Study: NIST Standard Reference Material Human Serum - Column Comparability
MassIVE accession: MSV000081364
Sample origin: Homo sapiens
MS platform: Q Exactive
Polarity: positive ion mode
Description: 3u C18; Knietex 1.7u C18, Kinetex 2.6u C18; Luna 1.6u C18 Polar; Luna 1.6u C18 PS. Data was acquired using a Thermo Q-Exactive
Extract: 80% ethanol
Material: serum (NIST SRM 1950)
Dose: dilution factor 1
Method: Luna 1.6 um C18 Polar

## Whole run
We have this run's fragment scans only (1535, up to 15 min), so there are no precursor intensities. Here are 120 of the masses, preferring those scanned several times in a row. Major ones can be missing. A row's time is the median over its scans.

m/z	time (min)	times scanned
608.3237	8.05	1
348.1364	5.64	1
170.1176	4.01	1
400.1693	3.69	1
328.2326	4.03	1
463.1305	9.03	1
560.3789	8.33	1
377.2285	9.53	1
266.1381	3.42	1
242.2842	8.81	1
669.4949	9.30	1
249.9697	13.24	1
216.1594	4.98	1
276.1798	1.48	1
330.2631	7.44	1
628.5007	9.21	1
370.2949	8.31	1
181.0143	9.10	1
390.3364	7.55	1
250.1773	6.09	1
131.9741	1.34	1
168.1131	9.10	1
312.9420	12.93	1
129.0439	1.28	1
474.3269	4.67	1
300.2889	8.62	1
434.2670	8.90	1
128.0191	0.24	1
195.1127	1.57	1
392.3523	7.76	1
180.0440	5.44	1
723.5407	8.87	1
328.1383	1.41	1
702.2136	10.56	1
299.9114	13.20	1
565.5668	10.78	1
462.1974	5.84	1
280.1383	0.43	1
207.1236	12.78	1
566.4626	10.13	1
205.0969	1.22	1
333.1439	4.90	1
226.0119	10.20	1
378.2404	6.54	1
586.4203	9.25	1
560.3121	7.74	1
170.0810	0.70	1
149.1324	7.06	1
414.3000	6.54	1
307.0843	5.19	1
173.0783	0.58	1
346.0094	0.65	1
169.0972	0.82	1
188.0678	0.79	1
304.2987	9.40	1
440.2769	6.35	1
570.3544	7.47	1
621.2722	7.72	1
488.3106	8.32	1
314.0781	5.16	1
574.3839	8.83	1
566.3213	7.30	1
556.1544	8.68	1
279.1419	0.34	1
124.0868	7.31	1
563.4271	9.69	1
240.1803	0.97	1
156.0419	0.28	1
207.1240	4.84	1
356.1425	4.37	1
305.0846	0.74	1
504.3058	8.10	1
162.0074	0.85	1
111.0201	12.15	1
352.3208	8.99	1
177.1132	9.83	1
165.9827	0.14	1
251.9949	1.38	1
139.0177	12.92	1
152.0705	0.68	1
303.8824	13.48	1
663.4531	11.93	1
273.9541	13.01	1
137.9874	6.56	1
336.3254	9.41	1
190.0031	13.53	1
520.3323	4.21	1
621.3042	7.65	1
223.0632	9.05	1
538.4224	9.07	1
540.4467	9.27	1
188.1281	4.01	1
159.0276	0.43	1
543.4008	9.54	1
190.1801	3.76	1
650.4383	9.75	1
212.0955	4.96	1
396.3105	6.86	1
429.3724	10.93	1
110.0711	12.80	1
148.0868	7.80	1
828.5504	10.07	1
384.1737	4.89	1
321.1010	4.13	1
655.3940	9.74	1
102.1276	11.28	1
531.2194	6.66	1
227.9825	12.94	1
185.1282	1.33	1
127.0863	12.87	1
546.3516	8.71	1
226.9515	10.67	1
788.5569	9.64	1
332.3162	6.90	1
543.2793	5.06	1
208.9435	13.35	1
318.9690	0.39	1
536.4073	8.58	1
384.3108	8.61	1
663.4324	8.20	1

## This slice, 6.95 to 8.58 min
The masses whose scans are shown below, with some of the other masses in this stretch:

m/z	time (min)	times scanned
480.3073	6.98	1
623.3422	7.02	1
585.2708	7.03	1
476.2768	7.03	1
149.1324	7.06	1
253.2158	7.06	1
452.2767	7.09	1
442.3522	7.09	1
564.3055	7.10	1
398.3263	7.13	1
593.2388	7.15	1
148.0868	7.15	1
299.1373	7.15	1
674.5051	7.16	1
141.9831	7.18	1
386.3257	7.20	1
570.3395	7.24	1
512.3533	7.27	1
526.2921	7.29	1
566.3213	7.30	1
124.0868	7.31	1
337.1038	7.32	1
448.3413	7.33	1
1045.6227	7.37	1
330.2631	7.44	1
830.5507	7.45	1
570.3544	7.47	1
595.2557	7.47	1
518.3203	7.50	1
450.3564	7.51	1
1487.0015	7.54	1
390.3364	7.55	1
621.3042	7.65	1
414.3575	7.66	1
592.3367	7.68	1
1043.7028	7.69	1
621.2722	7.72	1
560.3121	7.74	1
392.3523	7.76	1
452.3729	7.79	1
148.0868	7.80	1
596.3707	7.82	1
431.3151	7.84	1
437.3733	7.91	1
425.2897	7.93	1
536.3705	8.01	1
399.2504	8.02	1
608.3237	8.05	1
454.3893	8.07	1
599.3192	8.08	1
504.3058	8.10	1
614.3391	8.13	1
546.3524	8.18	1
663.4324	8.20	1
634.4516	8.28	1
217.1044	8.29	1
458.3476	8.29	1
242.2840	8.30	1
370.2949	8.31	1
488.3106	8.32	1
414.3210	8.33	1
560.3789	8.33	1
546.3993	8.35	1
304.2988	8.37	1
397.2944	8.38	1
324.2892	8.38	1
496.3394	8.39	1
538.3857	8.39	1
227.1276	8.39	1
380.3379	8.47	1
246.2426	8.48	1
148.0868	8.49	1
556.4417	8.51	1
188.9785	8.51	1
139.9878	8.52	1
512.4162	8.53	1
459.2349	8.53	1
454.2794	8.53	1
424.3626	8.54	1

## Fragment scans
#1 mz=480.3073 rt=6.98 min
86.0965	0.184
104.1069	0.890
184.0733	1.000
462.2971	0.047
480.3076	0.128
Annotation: Fragments are those of a lysophosphatidylcholine. Mass fits LPC 15:1, C23H46NO7P, as [M+H]+.
Peak assignments:
  86.0965 C5H12N+
  104.1069 C5H14NO+
  184.0733 C5H15NO4P+
  462.2971 C23H45NO6P+ loss of H2O
  480.3076 C23H47NO7P+ precursor

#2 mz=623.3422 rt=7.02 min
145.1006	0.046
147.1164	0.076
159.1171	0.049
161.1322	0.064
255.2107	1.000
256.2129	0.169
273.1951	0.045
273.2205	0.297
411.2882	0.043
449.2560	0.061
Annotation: C33H51O11+; most likely C33H50O11 as [M+H]+. No structure assigned. (p = 0.92). Class: Steroids and steroid derivatives.
Peak assignments:
  145.1006 C11H13+
  147.1164 C11H15+
  159.1171 C12H15+
  161.1322 C12H17+
  255.2107 C19H27+
  273.2205 C19H29O+
  411.2882 C27H39O3+
Possible structures for C33H50O11 [M+H]+ (probability):
  0.14 CC1C2C(CC3C4CCC5CC(OC6OC(C(=O)O)C(O)C(O)C6O)CCC5(C)C4CCC32C)OC12CCC(C(=O)O)CO2 (in silico)
  0.86 not listed

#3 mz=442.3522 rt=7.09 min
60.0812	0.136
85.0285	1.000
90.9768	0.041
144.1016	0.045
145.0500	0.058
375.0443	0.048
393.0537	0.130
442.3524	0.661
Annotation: Fragments are those of a acylcarnitine. Mass fits CAR 18:1;O, C25H47NO5, as [M+H]+.
Peak assignments:
  60.0812 C3H10N+
  85.0285 C4H5O2+
  144.1016 C7H14NO2+
  145.0500 C6H9O4+
  442.3524 C25H48NO5+ precursor

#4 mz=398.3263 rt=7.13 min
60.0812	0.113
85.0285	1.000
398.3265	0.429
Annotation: Fragments are those of a acylcarnitine. Mass fits CAR 16:1, C23H43NO4, as [M+H]+.
Peak assignments:
  60.0812 C3H10N+
  85.0285 C4H5O2+
  398.3265 C23H44NO4+ precursor

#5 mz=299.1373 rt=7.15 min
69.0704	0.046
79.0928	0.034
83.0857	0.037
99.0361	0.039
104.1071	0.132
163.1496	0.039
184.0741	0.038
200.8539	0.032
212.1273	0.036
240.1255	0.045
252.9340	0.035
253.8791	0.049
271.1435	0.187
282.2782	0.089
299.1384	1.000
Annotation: Neutral losses: CO to 271.1435. Fragments with one fitting formula: 104.1071 C5H14NO+, 83.0857 C6H11+, 69.0704 C5H9+. Often a marker: 104.1071 (choline); isomers are possible.

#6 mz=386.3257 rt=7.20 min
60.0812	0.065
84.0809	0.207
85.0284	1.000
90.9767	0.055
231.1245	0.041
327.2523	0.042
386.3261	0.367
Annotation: Fragments are those of a acylcarnitine. Mass fits CAR 15:0, C22H43NO4, as [M+H]+.
Peak assignments:
  60.0812 C3H10N+
  84.0809 C5H10N+
  85.0284 C4H5O2+
  327.2523 C19H35O4+ loss of C3H9N
  386.3261 C22H44NO4+ precursor

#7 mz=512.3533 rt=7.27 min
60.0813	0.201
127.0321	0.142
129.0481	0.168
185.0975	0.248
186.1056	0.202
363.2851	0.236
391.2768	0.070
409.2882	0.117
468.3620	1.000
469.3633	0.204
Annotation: C27H50N3O4S+; most likely C27H50N3O4S as [M]+. No structure assigned. (p = 0.82).
Peak assignments:
  60.0813 C3H10N+
  127.0321 C5H7N2S+
  129.0481 C5H9N2S+
  186.1056 C8H16N3S+
  391.2768 C23H39N2OS+ loss of C4H11NO3
  409.2882 C23H41N2O2S+ loss of C4H9NO2
  468.3620 C26H50N3O2S+ loss of CO2
Possible structures for C27H50N3O4S [M]+ (probability):
  0.17 CCCCCCCCCCCCCCCCC(Sc1ncc(CC(C(=O)O)[N+](C)(C)C)[nH]1)C(=O)O (in silico)
  0.83 not listed

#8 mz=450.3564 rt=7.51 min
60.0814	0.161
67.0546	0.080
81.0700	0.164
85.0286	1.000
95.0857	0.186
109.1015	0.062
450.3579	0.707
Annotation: Ion formula C27H48NO4+; adduct and structure open. (p = 1.00).
Peak assignments:
  60.0814 C3H10N+
  67.0546 C5H7+
  81.0700 C6H9+
  85.0286 C4H5O2+
  95.0857 C7H11+
  109.1015 C8H13+
  450.3579 C27H48NO4+ precursor

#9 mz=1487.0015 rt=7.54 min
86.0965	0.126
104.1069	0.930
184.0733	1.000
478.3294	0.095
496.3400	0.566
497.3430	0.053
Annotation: Fragments with one fitting formula: 104.1069 C5H14NO+, 86.0965 C5H12N+. Often a marker: 104.1069 (choline); isomers are possible.

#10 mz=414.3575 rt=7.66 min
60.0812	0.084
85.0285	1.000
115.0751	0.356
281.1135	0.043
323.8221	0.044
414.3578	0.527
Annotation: Ion formula C24H48NO4+; adduct and structure open. (p = 0.99). Class: Fatty Acyls.
Peak assignments:
  60.0812 C3H10N+
  85.0285 C4H5O2+
  115.0751 C6H11O2+
  414.3578 C24H48NO4+ precursor

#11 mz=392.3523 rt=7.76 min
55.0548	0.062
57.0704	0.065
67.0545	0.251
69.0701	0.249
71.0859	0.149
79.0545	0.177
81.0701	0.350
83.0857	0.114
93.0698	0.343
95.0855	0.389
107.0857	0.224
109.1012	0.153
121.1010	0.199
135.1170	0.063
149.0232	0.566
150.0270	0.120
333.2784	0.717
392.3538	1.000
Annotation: C25H46NO2+; most likely C25H46NO2 as [M]+. No structure assigned. (p = 0.92).
Peak assignments:
  55.0548 C4H7+
  57.0704 C4H9+
  67.0545 C5H7+
  69.0701 C5H9+
  71.0859 C5H11+
  79.0545 C6H7+
  81.0701 C6H9+
  83.0857 C6H11+
  93.0698 C7H9+
  95.0855 C7H11+
  107.0857 C8H11+
  109.1012 C8H13+
  121.1010 C9H13+
  135.1170 C10H15+
  333.2784 C22H37O2+ loss of C3H9N
  392.3538 C25H46NO2+ precursor

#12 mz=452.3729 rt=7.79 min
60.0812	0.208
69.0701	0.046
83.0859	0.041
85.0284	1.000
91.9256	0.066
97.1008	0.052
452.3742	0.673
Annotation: Ion formula C27H50NO4+; adduct and structure open. (p = 1.00). Class: Fatty Acyls.
Peak assignments:
  60.0812 C3H10N+
  69.0701 C5H9+
  83.0859 C6H11+
  85.0284 C4H5O2+
  97.1008 C7H13+
  452.3742 C27H50NO4+ precursor

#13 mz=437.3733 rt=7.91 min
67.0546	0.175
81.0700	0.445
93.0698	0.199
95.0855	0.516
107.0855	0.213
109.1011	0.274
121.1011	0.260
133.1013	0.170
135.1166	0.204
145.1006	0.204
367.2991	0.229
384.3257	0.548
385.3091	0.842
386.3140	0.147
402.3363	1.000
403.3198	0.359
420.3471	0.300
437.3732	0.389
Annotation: Formula C26H48N2O3 ([M+H]+), rings plus double bonds: 4. No structure assigned.
Peak assignments:
  67.0546 C5H7+
  81.0700 C6H9+
  93.0698 C7H9+
  95.0855 C7H11+
  107.0855 C8H11+
  109.1011 C8H13+
  121.1011 C9H13+
  133.1013 C10H13+
  135.1166 C10H15+
  145.1006 C11H13+
  384.3257 C26H42NO+ loss of 2 H2O + NH3
  402.3363 C26H44NO2+ loss of H2O + NH3
  420.3471 C26H46NO3+ loss of NH3
  437.3732 C26H49N2O3+ precursor

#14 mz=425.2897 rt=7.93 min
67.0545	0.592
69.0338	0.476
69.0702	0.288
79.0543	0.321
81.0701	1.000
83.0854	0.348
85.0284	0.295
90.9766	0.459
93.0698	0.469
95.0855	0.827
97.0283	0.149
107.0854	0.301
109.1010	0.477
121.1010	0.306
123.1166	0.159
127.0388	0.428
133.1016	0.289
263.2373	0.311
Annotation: Ion formula C24H41O6+; adduct and structure open. (p = 1.00).
Peak assignments:
  67.0545 C5H7+
  69.0338 C4H5O+
  69.0702 C5H9+
  79.0543 C6H7+
  81.0701 C6H9+
  83.0854 C6H11+
  85.0284 C4H5O2+
  93.0698 C7H9+
  95.0855 C7H11+
  97.0283 C5H5O2+
  107.0854 C8H11+
  109.1010 C8H13+
  121.1010 C9H13+
  123.1166 C9H15+
  127.0388 C6H7O3+
  133.1016 C10H13+
  263.2373 C18H31O+ loss of C6H10O5

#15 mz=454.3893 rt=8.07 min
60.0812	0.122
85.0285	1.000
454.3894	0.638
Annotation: CAR 20:1, C27H51NO4, [M+H]+; acylcarnitine by its class-specific fragments.
Peak assignments:
  60.0812 C3H10N+
  85.0285 C4H5O2+
  454.3894 C27H52NO4+ precursor

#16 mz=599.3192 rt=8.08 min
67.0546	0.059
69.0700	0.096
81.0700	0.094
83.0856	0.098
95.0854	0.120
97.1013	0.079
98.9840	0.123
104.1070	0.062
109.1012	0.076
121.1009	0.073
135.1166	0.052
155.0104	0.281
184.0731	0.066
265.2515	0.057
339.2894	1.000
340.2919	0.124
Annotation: C27H52O12P+; most likely C27H51O12P as [M+H]+. No structure assigned. (p = 0.94). Class: Glycerophospholipids.
Peak assignments:
  67.0546 C5H7+
  69.0700 C5H9+
  81.0700 C6H9+
  83.0856 C6H11+
  95.0854 C7H11+
  97.1013 C7H13+
  98.9840 H4O4P+
  109.1012 C8H13+
  121.1009 C9H13+
  135.1166 C10H15+
  155.0104 C3H8O5P+
  265.2515 C18H33O+
  339.2894 C21H39O3+

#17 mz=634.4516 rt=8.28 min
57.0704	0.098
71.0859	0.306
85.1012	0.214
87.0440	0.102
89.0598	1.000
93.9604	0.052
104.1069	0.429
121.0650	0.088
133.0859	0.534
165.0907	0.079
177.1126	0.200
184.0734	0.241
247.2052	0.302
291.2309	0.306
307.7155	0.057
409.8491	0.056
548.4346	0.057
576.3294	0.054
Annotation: Ion formula C33H64NO10+; adduct and structure open. (p = 1.00).
Peak assignments:
  57.0704 C4H9+
  71.0859 C5H11+
  85.1012 C6H13+
  87.0440 C4H7O2+
  89.0598 C4H9O2+
  121.0650 C8H9O+
  133.0859 C6H13O3+
  165.0907 C10H13O2+
  177.1126 C8H17O4+
  247.2052 C17H27O+
  291.2309 C19H31O2+

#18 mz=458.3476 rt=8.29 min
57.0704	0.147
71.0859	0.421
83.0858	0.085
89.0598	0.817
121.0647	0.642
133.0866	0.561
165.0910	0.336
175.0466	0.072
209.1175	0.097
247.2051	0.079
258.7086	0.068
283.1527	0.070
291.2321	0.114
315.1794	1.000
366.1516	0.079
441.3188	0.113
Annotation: C25H48NO6+; most likely C25H44O6 as [M+NH4]+. No structure assigned. (p = 0.95). Class: Benzene and substituted derivatives.
Peak assignments:
  57.0704 C4H9+
  71.0859 C5H11+
  83.0858 C6H11+
  121.0647 C8H9O+
  165.0910 C10H13O2+
  209.1175 C12H17O3+
  247.2051 C17H27O+
  315.1794 C16H27O6+ loss of C9H21N
Possible structures for C25H44O6 [M+NH4]+ (probability):
  0.28 CCCCCCC(C)(C)c1ccc(OCCOCCOCCOCCOCCO)cc1
  0.14 CCCCCCCCCc1ccc(OCCOCCOCCOCCOCCO)cc1
  0.58 not listed

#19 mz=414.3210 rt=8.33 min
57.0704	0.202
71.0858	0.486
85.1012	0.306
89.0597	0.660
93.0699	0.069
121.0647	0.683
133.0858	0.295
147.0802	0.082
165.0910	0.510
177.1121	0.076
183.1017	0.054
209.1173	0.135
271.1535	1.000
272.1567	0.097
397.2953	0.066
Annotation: [M+NH4]+ of C23H40O5; a weak lead is nonoxynol 4, CCCCCCCCCc1ccc(OCCOCCOCCOCCO)cc1 or something close to it. (p = 0.51).
Peak assignments:
  57.0704 C4H9+
  71.0858 C5H11+
  85.1012 C6H13+
  93.0699 C7H9+
  121.0647 C8H9O+
  147.0802 C10H11O+
  165.0910 C10H13O2+
  183.1017 C10H15O3+
  209.1173 C12H17O3+
  271.1535 C14H23O5+ loss of C9H21N
  397.2953 C23H41O5+ loss of NH3

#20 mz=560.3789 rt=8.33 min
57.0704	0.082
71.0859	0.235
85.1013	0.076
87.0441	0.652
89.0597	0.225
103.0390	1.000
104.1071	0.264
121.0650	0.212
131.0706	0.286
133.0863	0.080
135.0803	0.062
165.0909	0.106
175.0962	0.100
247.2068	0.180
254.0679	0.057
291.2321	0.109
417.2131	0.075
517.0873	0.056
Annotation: Ion formula C29H54NO9+; adduct and structure open. (p = 0.99).
Peak assignments:
  57.0704 C4H9+
  71.0859 C5H11+
  85.1013 C6H13+
  87.0441 C4H7O2+
  89.0597 C4H9O2+
  103.0390 C4H7O3+
  121.0650 C8H9O+
  131.0706 C6H11O3+
  133.0863 C6H13O3+
  135.0803 C9H11O+
  165.0909 C10H13O2+
  175.0962 C8H15O4+
  291.2321 C19H31O2+
  417.2131 C20H33O9+ loss of C9H21N

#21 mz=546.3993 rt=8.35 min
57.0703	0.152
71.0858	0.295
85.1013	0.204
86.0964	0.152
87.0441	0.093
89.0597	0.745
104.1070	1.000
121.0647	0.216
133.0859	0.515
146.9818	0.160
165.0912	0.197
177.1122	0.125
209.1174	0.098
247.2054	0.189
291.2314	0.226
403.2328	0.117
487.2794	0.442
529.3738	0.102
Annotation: Ion formula C29H56NO8+; adduct and structure open. (p = 1.00). Class: Phenol ethers.
Peak assignments:
  57.0703 C4H9+
  71.0858 C5H11+
  85.1013 C6H13+
  87.0441 C4H7O2+
  121.0647 C8H9O+
  165.0912 C10H13O2+
  209.1174 C12H17O3+
  247.2054 C17H27O+
  291.2314 C19H31O2+
  403.2328 C20H35O8+ loss of C9H21N
  529.3738 C29H53O8+ loss of NH3

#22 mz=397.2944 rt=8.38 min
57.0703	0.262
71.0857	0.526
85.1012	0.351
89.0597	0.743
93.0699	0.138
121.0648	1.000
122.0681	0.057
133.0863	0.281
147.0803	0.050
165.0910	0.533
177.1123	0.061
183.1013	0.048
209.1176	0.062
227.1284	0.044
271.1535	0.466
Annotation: Comes out with scan 19, and the two masses fit one molecule, C23H40O5, as [M+NH4]+ there and [M+H]+ here. So this ion is probably C23H41O5+.
Peak assignments:
  57.0703 C4H9+
  71.0857 C5H11+
  85.1012 C6H13+
  93.0699 C7H9+
  121.0648 C8H9O+
  147.0803 C10H11O+
  165.0910 C10H13O2+
  183.1013 C10H15O3+
  209.1176 C12H17O3+ loss of C11H24O2
  227.1284 C12H19O4+ loss of C11H22O
  271.1535 C14H23O5+ loss of C9H18

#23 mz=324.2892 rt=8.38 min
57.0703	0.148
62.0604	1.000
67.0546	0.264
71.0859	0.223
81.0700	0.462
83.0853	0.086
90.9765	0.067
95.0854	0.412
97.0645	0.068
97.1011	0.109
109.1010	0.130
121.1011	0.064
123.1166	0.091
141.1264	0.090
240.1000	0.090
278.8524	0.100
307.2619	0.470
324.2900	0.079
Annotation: [M+H]+ of NAE 18:2, C20H37NO2 (rule-based lipid annotation).
Peak assignments:
  57.0703 C4H9+
  62.0604 C2H8NO+
  67.0546 C5H7+
  71.0859 C5H11+
  81.0700 C6H9+
  83.0853 C6H11+
  95.0854 C7H11+
  97.0645 C6H9O+
  97.1011 C7H13+
  109.1010 C8H13+
  121.1011 C9H13+
  123.1166 C9H15+
  141.1264 C9H17O+ loss of C11H21NO
  324.2900 C20H38NO2+ precursor

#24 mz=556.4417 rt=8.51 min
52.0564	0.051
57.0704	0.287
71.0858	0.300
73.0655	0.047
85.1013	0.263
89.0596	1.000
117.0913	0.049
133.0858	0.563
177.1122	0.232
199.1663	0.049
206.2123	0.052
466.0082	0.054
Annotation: [M+NH4]+ of C28H58O9; probably Octaethylene glycol monododecyl ether, CCCCCCCCCCCCOCCOCCOCCOCCOCCOCCOCCOCCO or a near isomer. (p = 0.74). Class: Organooxygen compounds.
Peak assignments:
  57.0704 C4H9+
  71.0858 C5H11+
  73.0655 C4H9O+
  85.1013 C6H13+
  89.0596 C4H9O2+
  117.0913 C6H13O2+
  133.0858 C6H13O3+
  177.1122 C8H17O4+

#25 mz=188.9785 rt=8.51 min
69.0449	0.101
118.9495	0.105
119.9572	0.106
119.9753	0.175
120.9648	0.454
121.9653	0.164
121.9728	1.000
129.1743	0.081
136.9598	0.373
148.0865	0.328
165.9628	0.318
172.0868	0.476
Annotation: Reads as inorganic or metal-containing ion. (p = 0.80)

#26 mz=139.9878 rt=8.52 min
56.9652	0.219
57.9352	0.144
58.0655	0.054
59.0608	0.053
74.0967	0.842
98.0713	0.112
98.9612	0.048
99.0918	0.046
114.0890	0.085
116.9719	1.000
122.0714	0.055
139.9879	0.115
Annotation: Reads as inorganic or metal-containing ion. (p = 0.80)

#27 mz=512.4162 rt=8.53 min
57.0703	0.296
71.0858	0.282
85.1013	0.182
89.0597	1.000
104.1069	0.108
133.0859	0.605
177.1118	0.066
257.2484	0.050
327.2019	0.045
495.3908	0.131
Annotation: [M+NH4]+ of C26H54O8; a weak lead is Dodecylheptaglycol, CCCCCCCCCCCCOCCOCCOCCOCCOCCOCCOCCO or something close to it. (p = 0.52). Class: Organooxygen compounds.
Peak assignments:
  57.0703 C4H9+
  71.0858 C5H11+
  85.1013 C6H13+
  89.0597 C4H9O2+
  133.0859 C6H13O3+
  177.1118 C8H17O4+
  327.2019 C14H31O8+ loss of C12H27N

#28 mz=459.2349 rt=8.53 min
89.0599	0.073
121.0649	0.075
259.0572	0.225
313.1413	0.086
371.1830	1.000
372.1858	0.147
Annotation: Tentative composition C24H36NaO7+. (p = 0.66).
Peak assignments:
  121.0649 C8H9O+
  259.0572 C12H12NaO5+
  313.1413 C17H22NaO4+ loss of C7H14O3
  371.1830 C20H28NaO5+ loss of C4H8O2

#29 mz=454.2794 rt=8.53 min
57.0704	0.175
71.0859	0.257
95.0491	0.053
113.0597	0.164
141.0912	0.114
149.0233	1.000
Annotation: Tentative composition C24H40NO7+. This ion alone may not settle the call. (p = 0.59).
Peak assignments:
  57.0704 C4H9+
  71.0859 C5H11+
  95.0491 C6H7O+
  113.0597 C6H9O2+
  141.0912 C8H13O2+
  149.0233 C8H5O3+

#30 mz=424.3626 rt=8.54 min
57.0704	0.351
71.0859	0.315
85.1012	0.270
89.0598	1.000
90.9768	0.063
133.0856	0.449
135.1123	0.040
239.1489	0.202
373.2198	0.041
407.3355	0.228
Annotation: [M+NH4]+ of C22H46O6; a weak lead is Laureth-5, CCCCCCCCCCCCOCCOCCOCCOCCOCCO or something close to it. (p = 0.68). Class: Organooxygen compounds.
Peak assignments:
  57.0704 C4H9+
  71.0859 C5H11+
  85.1012 C6H13+
  239.1489 C10H23O6+ loss of C12H27N
  407.3355 C22H47O6+ loss of NH3

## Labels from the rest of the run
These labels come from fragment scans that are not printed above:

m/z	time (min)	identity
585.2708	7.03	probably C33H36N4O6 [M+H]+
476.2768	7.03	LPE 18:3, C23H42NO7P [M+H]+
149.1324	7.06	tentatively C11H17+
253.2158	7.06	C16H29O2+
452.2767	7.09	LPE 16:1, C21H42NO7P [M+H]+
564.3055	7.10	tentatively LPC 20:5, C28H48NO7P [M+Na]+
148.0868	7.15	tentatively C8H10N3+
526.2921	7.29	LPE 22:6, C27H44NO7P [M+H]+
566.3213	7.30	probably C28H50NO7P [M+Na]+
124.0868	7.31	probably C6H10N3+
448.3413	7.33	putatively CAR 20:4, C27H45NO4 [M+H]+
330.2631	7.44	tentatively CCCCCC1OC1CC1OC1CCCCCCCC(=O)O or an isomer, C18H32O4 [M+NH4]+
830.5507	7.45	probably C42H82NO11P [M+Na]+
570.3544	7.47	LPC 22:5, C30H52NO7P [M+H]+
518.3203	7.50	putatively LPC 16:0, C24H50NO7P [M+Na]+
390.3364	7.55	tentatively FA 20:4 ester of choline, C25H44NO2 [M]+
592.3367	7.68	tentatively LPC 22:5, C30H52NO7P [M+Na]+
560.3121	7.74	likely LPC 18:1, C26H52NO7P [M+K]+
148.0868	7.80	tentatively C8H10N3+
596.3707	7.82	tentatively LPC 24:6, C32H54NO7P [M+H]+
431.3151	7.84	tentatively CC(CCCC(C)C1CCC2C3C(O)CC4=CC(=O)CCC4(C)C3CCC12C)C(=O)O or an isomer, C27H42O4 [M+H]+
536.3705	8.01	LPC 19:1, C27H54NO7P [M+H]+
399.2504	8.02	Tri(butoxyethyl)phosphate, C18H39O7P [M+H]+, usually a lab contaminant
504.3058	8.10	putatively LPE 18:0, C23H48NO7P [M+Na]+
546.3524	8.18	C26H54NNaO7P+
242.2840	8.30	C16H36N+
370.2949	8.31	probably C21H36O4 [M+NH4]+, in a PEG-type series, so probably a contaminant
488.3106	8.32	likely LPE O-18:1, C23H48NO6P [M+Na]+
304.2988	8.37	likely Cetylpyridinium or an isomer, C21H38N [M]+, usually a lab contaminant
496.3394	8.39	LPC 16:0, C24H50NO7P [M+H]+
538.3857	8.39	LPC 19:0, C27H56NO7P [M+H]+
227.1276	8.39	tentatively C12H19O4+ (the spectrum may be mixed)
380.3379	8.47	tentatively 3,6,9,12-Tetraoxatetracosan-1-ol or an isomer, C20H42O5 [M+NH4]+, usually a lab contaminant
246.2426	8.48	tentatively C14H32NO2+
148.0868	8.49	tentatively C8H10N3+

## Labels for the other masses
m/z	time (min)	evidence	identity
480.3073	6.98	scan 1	LPC 15:1, C23H46NO7P [M+H]+
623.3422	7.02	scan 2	probably C33H50O11 [M+H]+
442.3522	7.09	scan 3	CAR 18:1;O, C25H47NO5 [M+H]+
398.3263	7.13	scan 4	CAR 16:1, C23H43NO4 [M+H]+
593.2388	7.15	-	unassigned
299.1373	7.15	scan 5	unassigned
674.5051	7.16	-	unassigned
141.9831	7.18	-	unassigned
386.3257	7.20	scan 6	CAR 15:0, C22H43NO4 [M+H]+
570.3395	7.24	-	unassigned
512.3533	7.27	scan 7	probably C27H50N3O4S [M]+
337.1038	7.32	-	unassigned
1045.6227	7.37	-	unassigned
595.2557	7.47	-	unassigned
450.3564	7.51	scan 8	C27H48NO4+
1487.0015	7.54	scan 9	unassigned
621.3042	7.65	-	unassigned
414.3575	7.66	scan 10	C24H48NO4+
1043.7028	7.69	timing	probably [2M+H]+ of the molecule that gives 560.3121 (likely LPC 18:1)
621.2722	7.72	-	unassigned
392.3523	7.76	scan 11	probably C25H46NO2 [M]+
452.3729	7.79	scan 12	C27H50NO4+
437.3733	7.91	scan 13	probably C26H48N2O3 [M+H]+
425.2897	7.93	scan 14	C24H41O6+
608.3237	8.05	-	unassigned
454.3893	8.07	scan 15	CAR 20:1, C27H51NO4 [M+H]+
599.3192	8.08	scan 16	probably C27H51O12P [M+H]+
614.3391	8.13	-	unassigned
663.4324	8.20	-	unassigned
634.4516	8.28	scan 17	C33H64NO10+, in a PEG-type series, so probably a contaminant
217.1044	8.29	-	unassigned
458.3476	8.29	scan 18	probably C25H44O6 [M+NH4]+, in a PEG-type series, so probably a contaminant
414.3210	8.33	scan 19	tentatively nonoxynol 4 or an isomer, C23H40O5 [M+NH4]+, usually a lab contaminant
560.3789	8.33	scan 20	C29H54NO9+
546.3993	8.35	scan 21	C29H56NO8+, in a PEG-type series, so probably a contaminant
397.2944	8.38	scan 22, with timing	probably [M+H]+ of the molecule that gives 414.3210 (tentatively nonoxynol 4 or an isomer), usually a lab contaminant
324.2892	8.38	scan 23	NAE 18:2, C20H37NO2 [M+H]+
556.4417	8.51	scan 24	likely Octaethylene glycol monododecyl ether or an isomer, C28H58O9 [M+NH4]+, usually a lab contaminant
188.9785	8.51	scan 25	probably an inorganic or metal-containing ion
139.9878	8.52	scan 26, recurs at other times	probably an inorganic or metal-containing ion (perhaps background, or a peak's tail)
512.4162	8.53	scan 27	tentatively Dodecylheptaglycol or an isomer, C26H54O8 [M+NH4]+, usually a lab contaminant
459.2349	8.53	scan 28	tentatively C24H36NaO7+
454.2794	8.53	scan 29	tentatively C24H40NO7+
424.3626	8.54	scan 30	tentatively Laureth-5 or an isomer, C22H46O6 [M+NH4]+, usually a lab contaminant

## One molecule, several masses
- At 7.74 min, 2 masses probably come from one molecule, likely LPC 18:1 (C26H52NO7P): 560.3121 [M+K]+ and 1043.7028 [2M+H]+.
- At 8.33 min, 2 masses probably come from one molecule, tentatively nonoxynol 4 or an isomer (C23H40O5), usually a lab contaminant: 414.3210 [M+NH4]+ and 397.2944 [M+H]+.